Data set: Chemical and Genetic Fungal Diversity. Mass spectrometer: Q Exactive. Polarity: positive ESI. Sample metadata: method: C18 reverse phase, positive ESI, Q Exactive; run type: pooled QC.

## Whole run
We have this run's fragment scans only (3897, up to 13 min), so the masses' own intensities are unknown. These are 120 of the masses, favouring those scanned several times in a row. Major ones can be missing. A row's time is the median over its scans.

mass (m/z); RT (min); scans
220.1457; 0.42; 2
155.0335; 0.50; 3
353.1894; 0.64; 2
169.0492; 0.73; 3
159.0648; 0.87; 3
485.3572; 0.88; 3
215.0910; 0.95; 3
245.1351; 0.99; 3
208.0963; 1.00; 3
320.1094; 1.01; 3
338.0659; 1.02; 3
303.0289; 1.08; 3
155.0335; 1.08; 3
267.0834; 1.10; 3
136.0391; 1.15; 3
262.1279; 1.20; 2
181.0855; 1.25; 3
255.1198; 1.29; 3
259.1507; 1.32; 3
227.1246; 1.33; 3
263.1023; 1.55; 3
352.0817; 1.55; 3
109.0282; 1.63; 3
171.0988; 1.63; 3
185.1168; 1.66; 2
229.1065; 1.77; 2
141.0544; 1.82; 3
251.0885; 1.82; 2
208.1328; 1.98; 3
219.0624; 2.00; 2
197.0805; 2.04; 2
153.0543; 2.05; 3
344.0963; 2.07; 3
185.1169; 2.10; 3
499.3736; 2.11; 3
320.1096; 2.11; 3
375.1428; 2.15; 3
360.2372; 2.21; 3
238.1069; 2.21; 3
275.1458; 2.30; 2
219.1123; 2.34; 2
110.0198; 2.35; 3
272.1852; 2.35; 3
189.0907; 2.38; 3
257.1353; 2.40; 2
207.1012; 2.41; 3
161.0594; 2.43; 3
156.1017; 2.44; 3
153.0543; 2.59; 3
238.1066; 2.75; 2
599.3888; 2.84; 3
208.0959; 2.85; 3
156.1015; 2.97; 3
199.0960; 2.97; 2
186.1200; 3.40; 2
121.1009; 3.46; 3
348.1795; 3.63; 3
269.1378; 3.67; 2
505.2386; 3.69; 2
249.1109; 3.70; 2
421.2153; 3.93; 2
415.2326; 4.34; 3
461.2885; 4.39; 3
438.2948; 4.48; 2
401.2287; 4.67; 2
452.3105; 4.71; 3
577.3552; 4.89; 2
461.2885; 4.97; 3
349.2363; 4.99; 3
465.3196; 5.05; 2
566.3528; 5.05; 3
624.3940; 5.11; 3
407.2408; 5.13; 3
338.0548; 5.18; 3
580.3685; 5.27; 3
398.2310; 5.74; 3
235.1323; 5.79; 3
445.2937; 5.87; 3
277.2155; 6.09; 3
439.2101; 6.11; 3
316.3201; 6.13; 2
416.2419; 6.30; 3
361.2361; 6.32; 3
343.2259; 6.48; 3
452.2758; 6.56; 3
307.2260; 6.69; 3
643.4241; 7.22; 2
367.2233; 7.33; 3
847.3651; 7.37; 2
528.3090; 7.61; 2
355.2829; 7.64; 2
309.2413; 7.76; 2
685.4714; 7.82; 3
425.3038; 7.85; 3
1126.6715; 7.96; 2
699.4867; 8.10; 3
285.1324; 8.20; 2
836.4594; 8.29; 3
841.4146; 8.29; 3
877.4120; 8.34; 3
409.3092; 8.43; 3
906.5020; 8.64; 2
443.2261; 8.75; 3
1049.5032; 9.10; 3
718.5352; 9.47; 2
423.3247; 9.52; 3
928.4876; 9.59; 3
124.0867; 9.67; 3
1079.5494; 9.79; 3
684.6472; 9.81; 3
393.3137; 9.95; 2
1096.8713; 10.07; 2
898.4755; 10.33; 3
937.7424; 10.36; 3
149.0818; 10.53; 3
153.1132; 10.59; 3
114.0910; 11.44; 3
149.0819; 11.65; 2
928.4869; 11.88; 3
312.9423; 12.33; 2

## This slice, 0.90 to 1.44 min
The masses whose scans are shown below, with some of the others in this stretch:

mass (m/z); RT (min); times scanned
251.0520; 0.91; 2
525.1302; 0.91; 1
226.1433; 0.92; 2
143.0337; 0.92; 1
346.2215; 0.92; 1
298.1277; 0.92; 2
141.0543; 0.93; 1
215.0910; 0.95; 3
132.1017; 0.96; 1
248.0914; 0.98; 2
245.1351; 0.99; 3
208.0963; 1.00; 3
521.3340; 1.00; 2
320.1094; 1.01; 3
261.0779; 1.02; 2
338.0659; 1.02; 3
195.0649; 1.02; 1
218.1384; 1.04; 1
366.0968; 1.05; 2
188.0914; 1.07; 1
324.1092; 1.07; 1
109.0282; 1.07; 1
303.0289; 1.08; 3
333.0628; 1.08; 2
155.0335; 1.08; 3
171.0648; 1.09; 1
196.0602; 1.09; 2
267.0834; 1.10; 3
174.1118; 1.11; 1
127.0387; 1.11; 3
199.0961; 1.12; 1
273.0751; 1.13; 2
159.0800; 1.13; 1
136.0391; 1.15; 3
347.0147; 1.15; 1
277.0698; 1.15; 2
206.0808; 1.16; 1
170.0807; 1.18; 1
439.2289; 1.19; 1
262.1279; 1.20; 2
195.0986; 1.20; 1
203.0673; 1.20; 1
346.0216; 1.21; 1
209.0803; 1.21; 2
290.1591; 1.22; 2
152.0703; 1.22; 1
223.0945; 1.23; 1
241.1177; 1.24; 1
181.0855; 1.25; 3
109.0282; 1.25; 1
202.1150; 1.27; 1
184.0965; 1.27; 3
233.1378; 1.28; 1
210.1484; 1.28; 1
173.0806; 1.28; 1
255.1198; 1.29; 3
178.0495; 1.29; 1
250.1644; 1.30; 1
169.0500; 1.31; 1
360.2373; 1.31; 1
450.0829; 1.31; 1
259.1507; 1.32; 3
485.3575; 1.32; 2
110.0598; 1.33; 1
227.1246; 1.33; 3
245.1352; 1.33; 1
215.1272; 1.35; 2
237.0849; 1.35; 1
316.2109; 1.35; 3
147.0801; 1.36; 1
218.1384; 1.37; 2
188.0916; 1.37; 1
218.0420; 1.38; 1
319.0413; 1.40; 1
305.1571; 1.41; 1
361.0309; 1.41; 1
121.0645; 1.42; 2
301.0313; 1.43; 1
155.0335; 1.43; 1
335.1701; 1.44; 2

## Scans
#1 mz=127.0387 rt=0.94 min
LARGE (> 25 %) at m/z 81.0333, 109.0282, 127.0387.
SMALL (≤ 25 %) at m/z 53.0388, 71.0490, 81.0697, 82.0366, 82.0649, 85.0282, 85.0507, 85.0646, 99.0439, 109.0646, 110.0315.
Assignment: Composition C6H7O3+; not identified further. (p = 1.00).
Peak assignments: 53.0388 C4H5+ (C2H2O3 lost) | 81.0333 C5H5O+ (CH2O2 lost) | 85.0282 C4H5O2+ (C2H2O lost) | 99.0439 C5H7O2+ (CO lost) | 109.0282 C6H5O2+ (H2O lost) | 127.0387 precursor

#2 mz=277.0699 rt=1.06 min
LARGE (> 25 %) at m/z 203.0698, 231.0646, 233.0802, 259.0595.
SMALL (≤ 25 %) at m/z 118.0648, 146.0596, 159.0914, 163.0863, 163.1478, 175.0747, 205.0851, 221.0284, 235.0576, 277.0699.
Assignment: Ion C14H13O6+, likely [M+H]+ of C14H12O6; structure open. (p = 0.91).
Peak assignments: 175.0747 C11H11O2+ | 203.0698 C12H11O3+ (C2H2O3 lost) | 205.0851 C12H13O3+ (C2O3 lost) | 231.0646 C13H11O4+ (CH2O2 lost) | 233.0802 C13H13O4+ (CO2 lost) | 259.0595 C14H11O5+ (H2O lost) | 277.0699 precursor

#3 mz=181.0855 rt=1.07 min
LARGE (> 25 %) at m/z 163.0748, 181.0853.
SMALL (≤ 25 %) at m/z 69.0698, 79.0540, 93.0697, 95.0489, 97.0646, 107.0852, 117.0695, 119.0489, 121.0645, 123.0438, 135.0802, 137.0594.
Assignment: Composition C10H13O3+; not identified further. (p = 1.00).
Peak assignments: 69.0698 C5H9+ | 79.0540 C6H7+ | 93.0697 C7H9+ (C3H4O3 lost) | 95.0489 C6H7O+ (C4H6O2 lost) | 97.0646 C6H9O+ (C4H4O2 lost) | 107.0852 C8H11+ (C2H2O3 lost) | 117.0695 C9H9+ (CH2O2 + H2O lost) | 119.0489 C8H7O+ (C2H6O2 lost) | 121.0645 C8H9O+ (C2H4O2 lost) | 123.0438 C7H7O2+ (C3H6O lost) | 135.0802 C9H11O+ (CH2O2 lost) | 137.0594 C8H9O2+ (C2H4O lost) | 163.0748 C10H11O2+ (H2O lost) | 181.0853 precursor

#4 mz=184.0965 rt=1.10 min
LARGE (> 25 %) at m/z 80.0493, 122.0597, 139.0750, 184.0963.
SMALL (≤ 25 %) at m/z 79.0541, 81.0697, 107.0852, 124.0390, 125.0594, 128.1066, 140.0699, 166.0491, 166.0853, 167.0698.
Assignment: Composition C9H14NO3+; not identified further. (p = 0.99).
Peak assignments: 79.0541 C6H7+ | 80.0493 C5H6N+ | 81.0697 C6H9+ | 107.0852 C8H11+ (CH3NO3 lost) | 122.0597 C7H8NO+ (C2H6O2 lost) | 124.0390 C6H6NO2+ (C3H8O lost) | 125.0594 C7H9O2+ (C2H5NO lost) | 128.1066 C7H14NO+ (C2O2 lost) | 139.0750 C8H11O2+ (CH3NO lost) | 140.0699 C7H10NO2+ (C2H4O lost) | 166.0853 C9H12NO2+ (H2O lost) | 167.0698 C9H11O3+ (NH3 lost) | 184.0963 precursor

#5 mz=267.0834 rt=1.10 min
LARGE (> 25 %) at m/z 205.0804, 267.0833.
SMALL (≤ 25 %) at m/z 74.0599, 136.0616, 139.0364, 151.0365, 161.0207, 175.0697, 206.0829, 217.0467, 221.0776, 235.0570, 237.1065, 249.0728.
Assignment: Ion C11H16NaO6+, likely [M+Na]+ of C11H16O6; structure open.

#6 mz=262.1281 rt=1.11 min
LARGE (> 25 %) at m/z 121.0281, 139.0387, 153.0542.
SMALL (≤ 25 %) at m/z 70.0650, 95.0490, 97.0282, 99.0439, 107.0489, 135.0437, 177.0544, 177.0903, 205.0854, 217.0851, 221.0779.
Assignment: Ion C11H20NO6+, likely [M+NH4]+ of C11H16O6; structure open. (p = 0.96).
Peak assignments: 95.0490 C6H7O+ | 97.0282 C5H5O2+ | 99.0439 C5H7O2+ | 107.0489 C7H7O+ | 121.0281 C7H5O2+ | 135.0437 C8H7O2+ | 139.0387 C7H7O3+ | 153.0542 C8H9O3+ | 177.0544 C10H9O3+

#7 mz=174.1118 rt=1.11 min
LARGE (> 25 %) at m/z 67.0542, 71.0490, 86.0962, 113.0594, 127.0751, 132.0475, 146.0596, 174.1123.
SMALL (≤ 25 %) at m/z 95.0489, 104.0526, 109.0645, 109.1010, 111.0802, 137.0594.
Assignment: Composition C8H16NO3+; not identified further. (p = 0.99).
Peak assignments: 67.0542 C5H7+ | 71.0490 C4H7O+ | 86.0962 C5H12N+ (C3H4O3 lost) | 95.0489 C6H7O+ | 109.0645 C7H9O+ | 111.0802 C7H11O+ (CH5NO2 lost) | 113.0594 C6H9O2+ (C2H7NO lost) | 127.0751 C7H11O2+ (CH5NO lost) | 174.1123 precursor

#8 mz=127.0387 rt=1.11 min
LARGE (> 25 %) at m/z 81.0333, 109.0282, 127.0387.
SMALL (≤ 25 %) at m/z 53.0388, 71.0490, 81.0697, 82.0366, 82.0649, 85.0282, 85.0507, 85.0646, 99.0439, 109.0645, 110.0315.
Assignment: Composition C6H7O3+; not identified further. (p = 1.00).
Peak assignments: 53.0388 C4H5+ (C2H2O3 lost) | 81.0333 C5H5O+ (CH2O2 lost) | 109.0282 C6H5O2+ (H2O lost) | 127.0387 precursor

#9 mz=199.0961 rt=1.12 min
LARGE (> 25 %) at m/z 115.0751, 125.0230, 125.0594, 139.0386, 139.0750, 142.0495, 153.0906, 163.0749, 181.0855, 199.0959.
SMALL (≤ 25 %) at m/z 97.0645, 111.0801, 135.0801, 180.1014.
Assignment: Ion C10H15O4+, likely [M+H]+ of C10H14O4; structure open. (p = 0.96).
Peak assignments: 97.0645 C6H9O+ | 111.0801 C7H11O+ (C3H4O3 lost) | 115.0751 C6H11O2+ (C4H4O2 lost) | 125.0230 C6H5O3+ (C4H10O lost) | 125.0594 C7H9O2+ (C3H6O2 lost) | 135.0801 C9H11O+ (CH2O2 + H2O lost) | 139.0386 C7H7O3+ (C3H8O lost) | 139.0750 C8H11O2+ (C2H4O2 lost) | 153.0906 C9H13O2+ (CH2O2 lost) | 163.0749 C10H11O2+ (2 H2O lost) | 181.0855 C10H13O3+ (H2O lost) | 199.0959 precursor

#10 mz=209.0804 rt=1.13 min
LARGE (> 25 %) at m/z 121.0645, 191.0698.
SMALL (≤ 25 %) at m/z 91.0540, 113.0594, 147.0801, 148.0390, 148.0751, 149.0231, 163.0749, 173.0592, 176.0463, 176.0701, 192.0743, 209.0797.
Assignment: Ion C11H13O4+, likely [M+H]+ of C11H12O4; structure open. (p = 0.94).
Peak assignments: 91.0540 C7H7+ | 113.0594 C6H9O2+ (C5H4O2 lost) | 121.0645 C8H9O+ (C3H4O3 lost) | 147.0801 C10H11O+ (CH2O3 lost) | 149.0231 C8H5O3+ (C3H8O lost) | 163.0749 C10H11O2+ (CH2O2 lost) | 173.0592 C11H9O2+ (2 H2O lost) | 176.0463 C10H8O3+• | 191.0698 C11H11O3+ (H2O lost) | 209.0797 precursor

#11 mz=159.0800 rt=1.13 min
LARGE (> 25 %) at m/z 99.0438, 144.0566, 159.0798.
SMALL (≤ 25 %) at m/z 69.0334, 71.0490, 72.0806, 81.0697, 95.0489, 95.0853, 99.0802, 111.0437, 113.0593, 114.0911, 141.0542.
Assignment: Ion C11H11O+, likely [M+H]+ of C11H10O; structure open.

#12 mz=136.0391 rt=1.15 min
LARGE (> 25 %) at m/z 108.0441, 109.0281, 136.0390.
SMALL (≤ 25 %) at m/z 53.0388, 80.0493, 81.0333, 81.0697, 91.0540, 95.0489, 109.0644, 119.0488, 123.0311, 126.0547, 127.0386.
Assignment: Composition C7H6NO2+; not identified further. (p = 0.98).
Peak assignments: 53.0388 C4H5+ (C3HNO2 lost) | 80.0493 C5H6N+ (C2O2 lost) | 81.0333 C5H5O+ (C2HNO lost) | 108.0441 C6H6NO+ (CO lost) | 109.0281 C6H5O2+ (HCN lost) | 136.0390 precursor

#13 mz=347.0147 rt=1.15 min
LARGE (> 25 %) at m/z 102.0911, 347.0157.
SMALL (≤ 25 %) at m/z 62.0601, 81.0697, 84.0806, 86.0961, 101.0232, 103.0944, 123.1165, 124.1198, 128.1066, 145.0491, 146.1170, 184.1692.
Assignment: Fragments with one fitting formula: 123.1165 C9H15+, 102.0911 C5H12NO+, 81.0697 C6H9+, 62.0601 C2H8NO+. Formula candidates: C13H17BrClN2O2+, score 0.10.

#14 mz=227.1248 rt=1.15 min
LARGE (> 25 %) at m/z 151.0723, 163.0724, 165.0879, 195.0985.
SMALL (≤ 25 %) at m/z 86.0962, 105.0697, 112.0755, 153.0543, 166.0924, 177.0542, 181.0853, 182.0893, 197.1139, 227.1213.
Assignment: Precursor loses CH4O to 195.0985. Fragments with one fitting formula: 153.0543 C8H9O3+. Formula candidates: C10H20NaO4+, score 0.09.

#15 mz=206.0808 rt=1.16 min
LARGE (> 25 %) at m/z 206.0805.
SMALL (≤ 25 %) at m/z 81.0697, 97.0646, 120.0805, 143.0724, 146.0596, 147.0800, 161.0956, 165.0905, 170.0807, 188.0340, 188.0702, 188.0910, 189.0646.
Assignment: Composition C11H12NO3+; not identified further.

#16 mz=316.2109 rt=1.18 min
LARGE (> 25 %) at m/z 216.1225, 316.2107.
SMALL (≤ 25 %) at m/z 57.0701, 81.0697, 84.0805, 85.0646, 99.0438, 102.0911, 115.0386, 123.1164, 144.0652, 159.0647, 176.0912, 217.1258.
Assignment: Tentatively COC(=O)CCC(=O)OCCN1C(C)(C)CC(O)CC1(C)C (C16H29NO5, [M+H]+). (p = 0.66).
Chance of each structure for C16H29NO5 [M+H]+: COC(=O)CCC(=O)OCCN1C(C)(C)CC(O)CC1(C)C 0.66 | C=C(CC(=O)OC)OOCCN1C(C)(C)CC(O)CC1(C)C 0.06 | COC(=O)CCC(=O)OCCN1C(C)(C)CCC(O)C1(C)C 0.03 | not listed 0.25
Peak assignments: 84.0805 C5H10N+ | 85.0646 C5H9O+ | 102.0911 C5H12NO+ | 115.0386 C5H7O3+ | 123.1164 C9H15+ | 159.0647 C7H11O4+ | 176.0912 C7H14NO4+ | 216.1225 C10H18NO4+ | 316.2107 precursor

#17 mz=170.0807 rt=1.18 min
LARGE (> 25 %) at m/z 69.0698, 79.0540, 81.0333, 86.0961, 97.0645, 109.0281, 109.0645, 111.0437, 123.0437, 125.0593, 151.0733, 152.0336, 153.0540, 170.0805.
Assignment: Composition C8H12NO3+; not identified further. (p = 1.00).
Peak assignments: 69.0698 C5H9+ | 79.0540 C6H7+ (C2H5NO3 lost) | 81.0333 C5H5O+ (C3H7NO2 lost) | 86.0961 C5H12N+ (C3O3 lost) | 97.0645 C6H9O+ (C2H3NO2 lost) | 109.0281 C6H5O2+ (C2H7NO lost) | 109.0645 C7H9O+ (CH3NO2 lost) | 111.0437 C6H7O2+ (C2H5NO lost) | 123.0437 C7H7O2+ (CH5NO lost) | 125.0593 C7H9O2+ (CH3NO lost) | 153.0540 C8H9O3+ (NH3 lost) | 170.0805 precursor

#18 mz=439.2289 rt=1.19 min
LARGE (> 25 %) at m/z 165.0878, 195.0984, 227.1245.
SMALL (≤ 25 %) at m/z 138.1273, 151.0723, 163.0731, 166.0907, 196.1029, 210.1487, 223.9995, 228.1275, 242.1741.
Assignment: Unassigned.

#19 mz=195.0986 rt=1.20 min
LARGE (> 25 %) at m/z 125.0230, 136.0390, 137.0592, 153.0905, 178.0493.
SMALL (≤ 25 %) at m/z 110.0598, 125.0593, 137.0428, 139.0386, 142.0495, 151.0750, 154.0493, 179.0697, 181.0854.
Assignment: Tentative composition C9H16NaO3+. This scan alone may not settle the call. Much of the strong signal is not assigned to this ion.

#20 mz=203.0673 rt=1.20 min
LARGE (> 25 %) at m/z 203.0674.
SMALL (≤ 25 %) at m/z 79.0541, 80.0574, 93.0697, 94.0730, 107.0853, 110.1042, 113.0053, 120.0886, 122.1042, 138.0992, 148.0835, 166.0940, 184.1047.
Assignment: Tentative composition C10H12NaO3+.

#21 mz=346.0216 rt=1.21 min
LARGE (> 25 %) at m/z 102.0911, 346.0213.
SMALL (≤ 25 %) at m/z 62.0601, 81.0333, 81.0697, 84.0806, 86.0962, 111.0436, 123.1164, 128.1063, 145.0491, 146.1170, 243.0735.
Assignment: Fragments with one fitting formula: 145.0491 C6H9O4+, 123.1164 C9H15+, 102.0911 C5H12NO+, 86.0962 C5H12N+, 81.0697 C6H9+.

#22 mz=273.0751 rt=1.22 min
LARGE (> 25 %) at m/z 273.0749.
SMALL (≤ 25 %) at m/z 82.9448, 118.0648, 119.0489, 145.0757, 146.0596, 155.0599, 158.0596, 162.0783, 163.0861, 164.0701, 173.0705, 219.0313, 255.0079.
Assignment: Reads as calcium adduct ion (CaC9H17N2O5+). (p = 0.50)

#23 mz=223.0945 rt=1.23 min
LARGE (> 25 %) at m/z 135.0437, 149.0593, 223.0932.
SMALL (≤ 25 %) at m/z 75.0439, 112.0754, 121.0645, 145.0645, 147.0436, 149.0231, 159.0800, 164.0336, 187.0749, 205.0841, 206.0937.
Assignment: Fragments with one fitting formula: 112.0754 C6H10NO+, 75.0439 C3H7O2+.

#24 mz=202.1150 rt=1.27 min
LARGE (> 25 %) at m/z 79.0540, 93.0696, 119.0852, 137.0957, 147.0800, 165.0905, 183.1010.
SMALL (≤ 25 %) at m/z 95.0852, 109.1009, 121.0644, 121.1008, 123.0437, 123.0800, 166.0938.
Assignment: Ion C10H17O4+, likely [M+H]+ of C10H16O4; structure open. The selected precursor is its M+1 isotope peak. (p = 0.86)

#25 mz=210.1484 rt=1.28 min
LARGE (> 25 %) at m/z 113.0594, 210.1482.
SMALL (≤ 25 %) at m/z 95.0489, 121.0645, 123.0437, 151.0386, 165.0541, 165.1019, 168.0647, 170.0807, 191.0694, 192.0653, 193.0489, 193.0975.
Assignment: Composition C12H20NO2+; not identified further. This scan alone may not settle the call. (p = 0.96).
Peak assignments: 95.0489 C6H7O+ | 113.0594 C6H9O2+ (C6H11N lost) | 121.0645 C8H9O+ (C4H11NO lost) | 123.0437 C7H7O2+ (C5H13N lost) | 210.1482 precursor

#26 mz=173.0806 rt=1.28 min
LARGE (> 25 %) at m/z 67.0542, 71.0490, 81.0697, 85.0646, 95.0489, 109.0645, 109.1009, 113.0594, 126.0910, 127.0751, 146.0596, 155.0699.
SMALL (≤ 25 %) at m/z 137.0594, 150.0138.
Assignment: Precursor loses H2O to 155.0699, CH2O2 to 127.0751, C2H4O2 to 113.0594, CH2O2 + H2O to 109.0645. Fragments with one fitting formula: 155.0699 C8H11O3+, 127.0751 C7H11O2+, 113.0594 C6H9O2+, 109.0645 C7H9O+, 95.0489 C6H7O+, 85.0646 C5H9O+, 81.0697 C6H9+, 71.0490 C4H7O+, 67.0542 C5H7+.

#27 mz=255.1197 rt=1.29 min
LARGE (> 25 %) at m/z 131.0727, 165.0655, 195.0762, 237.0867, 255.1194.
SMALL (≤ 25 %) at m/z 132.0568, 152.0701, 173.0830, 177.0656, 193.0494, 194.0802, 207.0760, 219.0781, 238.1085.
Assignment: Composition C11H20NaO5+; not identified further. Another ion of the same compound would help confirm this. Much of the strong signal is not assigned to this ion.

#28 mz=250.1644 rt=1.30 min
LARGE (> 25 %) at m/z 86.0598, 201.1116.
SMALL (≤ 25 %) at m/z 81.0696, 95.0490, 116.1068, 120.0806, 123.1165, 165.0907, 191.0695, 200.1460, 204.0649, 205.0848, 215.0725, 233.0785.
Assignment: Composition C11H24NO5+; not identified further. This scan alone may not settle the call. (p = 0.97).
Peak assignments: 81.0696 C6H9+ | 95.0490 C6H7O+ | 123.1165 C9H15+ | 165.0907 C10H13O2+ | 201.1116 C10H17O4+

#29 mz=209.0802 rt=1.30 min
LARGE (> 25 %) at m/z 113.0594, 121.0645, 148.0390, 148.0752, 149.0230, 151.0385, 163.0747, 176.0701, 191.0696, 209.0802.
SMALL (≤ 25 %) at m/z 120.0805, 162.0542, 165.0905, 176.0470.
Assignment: Precursor loses H2O to 191.0696, CO2 to 165.0905, CH2O2 to 163.0747. Fragments with one fitting formula: 121.0645 C8H9O+, 113.0594 C6H9O2+.

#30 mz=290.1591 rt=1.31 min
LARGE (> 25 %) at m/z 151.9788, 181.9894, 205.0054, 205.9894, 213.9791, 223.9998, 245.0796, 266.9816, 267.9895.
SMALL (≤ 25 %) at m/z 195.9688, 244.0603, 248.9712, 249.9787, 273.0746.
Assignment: Tentative composition C13H24NO6+. This scan alone may not settle the call. Much of the strong signal is not assigned to this ion.

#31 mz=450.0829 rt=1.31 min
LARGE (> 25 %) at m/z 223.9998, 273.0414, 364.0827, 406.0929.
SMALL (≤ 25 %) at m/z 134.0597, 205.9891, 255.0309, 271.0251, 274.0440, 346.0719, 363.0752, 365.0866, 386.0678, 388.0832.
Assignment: Precursor loses CO2 to 406.0929, CH2O2 + H2O to 386.0678, C3H2O3 to 364.0827.

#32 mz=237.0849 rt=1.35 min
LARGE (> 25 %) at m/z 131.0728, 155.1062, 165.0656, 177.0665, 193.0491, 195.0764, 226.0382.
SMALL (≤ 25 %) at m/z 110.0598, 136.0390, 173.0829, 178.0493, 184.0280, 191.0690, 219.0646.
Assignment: Fragments with one fitting formula: 110.0598 C6H8NO+.

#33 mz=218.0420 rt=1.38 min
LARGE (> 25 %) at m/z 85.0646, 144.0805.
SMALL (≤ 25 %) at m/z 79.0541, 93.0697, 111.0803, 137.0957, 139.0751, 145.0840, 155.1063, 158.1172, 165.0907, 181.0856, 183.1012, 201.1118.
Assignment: Ion C9H9NNaO4+, likely [M+Na]+ of C9H9NO4; structure open. Much of the strong signal is not assigned to this ion.

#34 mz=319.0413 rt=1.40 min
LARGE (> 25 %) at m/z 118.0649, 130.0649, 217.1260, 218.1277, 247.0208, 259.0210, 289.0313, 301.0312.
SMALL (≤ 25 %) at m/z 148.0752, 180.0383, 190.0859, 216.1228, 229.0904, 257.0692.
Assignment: Reads as metal adduct ion. (p = 0.62)

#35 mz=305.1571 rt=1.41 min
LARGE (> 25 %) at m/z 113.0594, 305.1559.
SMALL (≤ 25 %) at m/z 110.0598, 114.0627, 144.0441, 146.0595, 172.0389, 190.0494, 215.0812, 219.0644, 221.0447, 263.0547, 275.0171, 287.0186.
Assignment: Fragments with one fitting formula: 113.0594 C6H9O2+, 110.0598 C6H8NO+.

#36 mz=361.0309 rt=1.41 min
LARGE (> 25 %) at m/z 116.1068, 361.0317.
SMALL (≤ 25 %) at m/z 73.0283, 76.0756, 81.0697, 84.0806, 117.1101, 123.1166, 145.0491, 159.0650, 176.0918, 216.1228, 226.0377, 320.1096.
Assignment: Tentative composition C15H14KO8+. Another ion of the same compound would help confirm this.

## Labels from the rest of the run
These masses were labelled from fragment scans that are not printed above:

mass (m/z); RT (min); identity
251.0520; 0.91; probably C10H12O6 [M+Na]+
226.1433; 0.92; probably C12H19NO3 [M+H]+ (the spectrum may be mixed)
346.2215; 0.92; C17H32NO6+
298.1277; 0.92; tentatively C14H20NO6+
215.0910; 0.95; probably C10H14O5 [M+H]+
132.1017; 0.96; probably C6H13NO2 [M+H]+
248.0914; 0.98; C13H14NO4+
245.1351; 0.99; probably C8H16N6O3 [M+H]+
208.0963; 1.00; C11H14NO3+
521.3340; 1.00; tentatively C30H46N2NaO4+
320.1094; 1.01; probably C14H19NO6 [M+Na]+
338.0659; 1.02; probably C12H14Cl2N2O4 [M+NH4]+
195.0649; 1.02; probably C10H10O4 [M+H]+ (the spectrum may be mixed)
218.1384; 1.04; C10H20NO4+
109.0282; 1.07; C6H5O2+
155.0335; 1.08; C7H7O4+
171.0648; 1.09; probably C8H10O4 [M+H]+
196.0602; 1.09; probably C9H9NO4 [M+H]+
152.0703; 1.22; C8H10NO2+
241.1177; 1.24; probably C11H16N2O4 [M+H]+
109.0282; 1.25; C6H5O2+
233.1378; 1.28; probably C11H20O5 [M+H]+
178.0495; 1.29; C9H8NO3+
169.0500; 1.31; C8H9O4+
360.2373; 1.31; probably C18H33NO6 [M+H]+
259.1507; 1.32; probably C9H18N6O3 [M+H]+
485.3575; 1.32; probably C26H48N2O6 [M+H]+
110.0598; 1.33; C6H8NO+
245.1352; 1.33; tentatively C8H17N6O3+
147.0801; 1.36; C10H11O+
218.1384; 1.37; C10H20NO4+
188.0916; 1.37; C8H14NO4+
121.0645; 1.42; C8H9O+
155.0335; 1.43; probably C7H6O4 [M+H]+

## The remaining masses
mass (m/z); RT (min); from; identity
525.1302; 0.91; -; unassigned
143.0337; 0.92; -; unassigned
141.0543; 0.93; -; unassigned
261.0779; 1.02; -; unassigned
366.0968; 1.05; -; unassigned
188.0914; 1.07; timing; probably [M+NH4]+ of the molecule that gives 171.0648 (C8H10O4)
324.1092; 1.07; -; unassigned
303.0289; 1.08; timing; probably [M+H-H2O]+ of the molecule that gives 338.0659 (C12H14Cl2N2O4)
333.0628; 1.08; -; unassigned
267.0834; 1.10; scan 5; probably C11H16O6 [M+Na]+
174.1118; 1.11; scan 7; C8H16NO3+
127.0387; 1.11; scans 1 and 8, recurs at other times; C6H7O3+ (perhaps background, or a peak's tail)
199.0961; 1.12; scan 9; probably C10H14O4 [M+H]+
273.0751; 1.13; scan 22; probably a calcium adduct ion
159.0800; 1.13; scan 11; probably C11H10O [M+H]+
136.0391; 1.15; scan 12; C7H6NO2+
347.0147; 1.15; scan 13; unassigned
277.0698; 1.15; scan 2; probably C14H12O6 [M+H]+
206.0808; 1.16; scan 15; probably C11H12NO3+
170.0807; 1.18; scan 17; C8H12NO3+
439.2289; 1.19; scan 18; unassigned
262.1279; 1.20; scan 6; probably C11H16O6 [M+NH4]+
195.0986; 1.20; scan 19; tentatively C9H16NaO3+ (the spectrum may be mixed)
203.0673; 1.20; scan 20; tentatively C10H12NaO3+
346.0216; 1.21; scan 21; unassigned
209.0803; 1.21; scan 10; probably C11H12O4 [M+H]+
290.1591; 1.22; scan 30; tentatively C13H24NO6+ (the spectrum may be mixed)
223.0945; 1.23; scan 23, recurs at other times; unassigned (perhaps background, or a peak's tail)
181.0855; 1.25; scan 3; C10H13O3+
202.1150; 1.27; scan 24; perhaps an isotope peak of C10H17O4+
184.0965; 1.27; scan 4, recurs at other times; C9H14NO3+ (perhaps background, or a peak's tail)
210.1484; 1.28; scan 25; probably C12H20NO2+
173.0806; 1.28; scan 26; unassigned
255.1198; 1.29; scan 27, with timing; probably [M+Na]+ of the molecule that gives 233.1378 (C11H20O5)
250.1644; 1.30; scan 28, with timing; probably [M+NH4]+ of the molecule that gives 233.1378 (C11H20O5)
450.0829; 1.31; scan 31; unassigned
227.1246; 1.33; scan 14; unassigned
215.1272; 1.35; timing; probably [M+H-H2O]+ of the molecule that gives 233.1378 (C11H20O5)
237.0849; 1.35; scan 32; unassigned
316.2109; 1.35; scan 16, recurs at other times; tentatively COC(=O)CCC(=O)OCCN1C(C)(C)CC(O)CC1(C)C, C16H29NO5 [M+H]+, usually a lab contaminant (perhaps background, or a peak's tail)
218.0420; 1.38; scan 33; probably C9H9NO4 [M+Na]+ (the spectrum may be mixed)
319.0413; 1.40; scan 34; probably a metal adduct ion
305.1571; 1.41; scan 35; unassigned
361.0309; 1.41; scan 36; tentatively C15H14KO8+
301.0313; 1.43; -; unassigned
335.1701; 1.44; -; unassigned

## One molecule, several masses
- At 1.02 min, 2 masses probably come from one molecule, C12H14Cl2N2O4: 338.0659 [M+NH4]+ and 303.0289 [M+H-H2O]+.
- At 1.09 min, 2 masses probably come from one molecule, C8H10O4: 171.0648 [M+H]+ and 188.0914 [M+NH4]+.
- At 1.28 min, 4 masses probably come from one molecule, C11H20O5: 233.1378 [M+H]+, 255.1198 [M+Na]+, 250.1644 [M+NH4]+ and 215.1272 [M+H-H2O]+.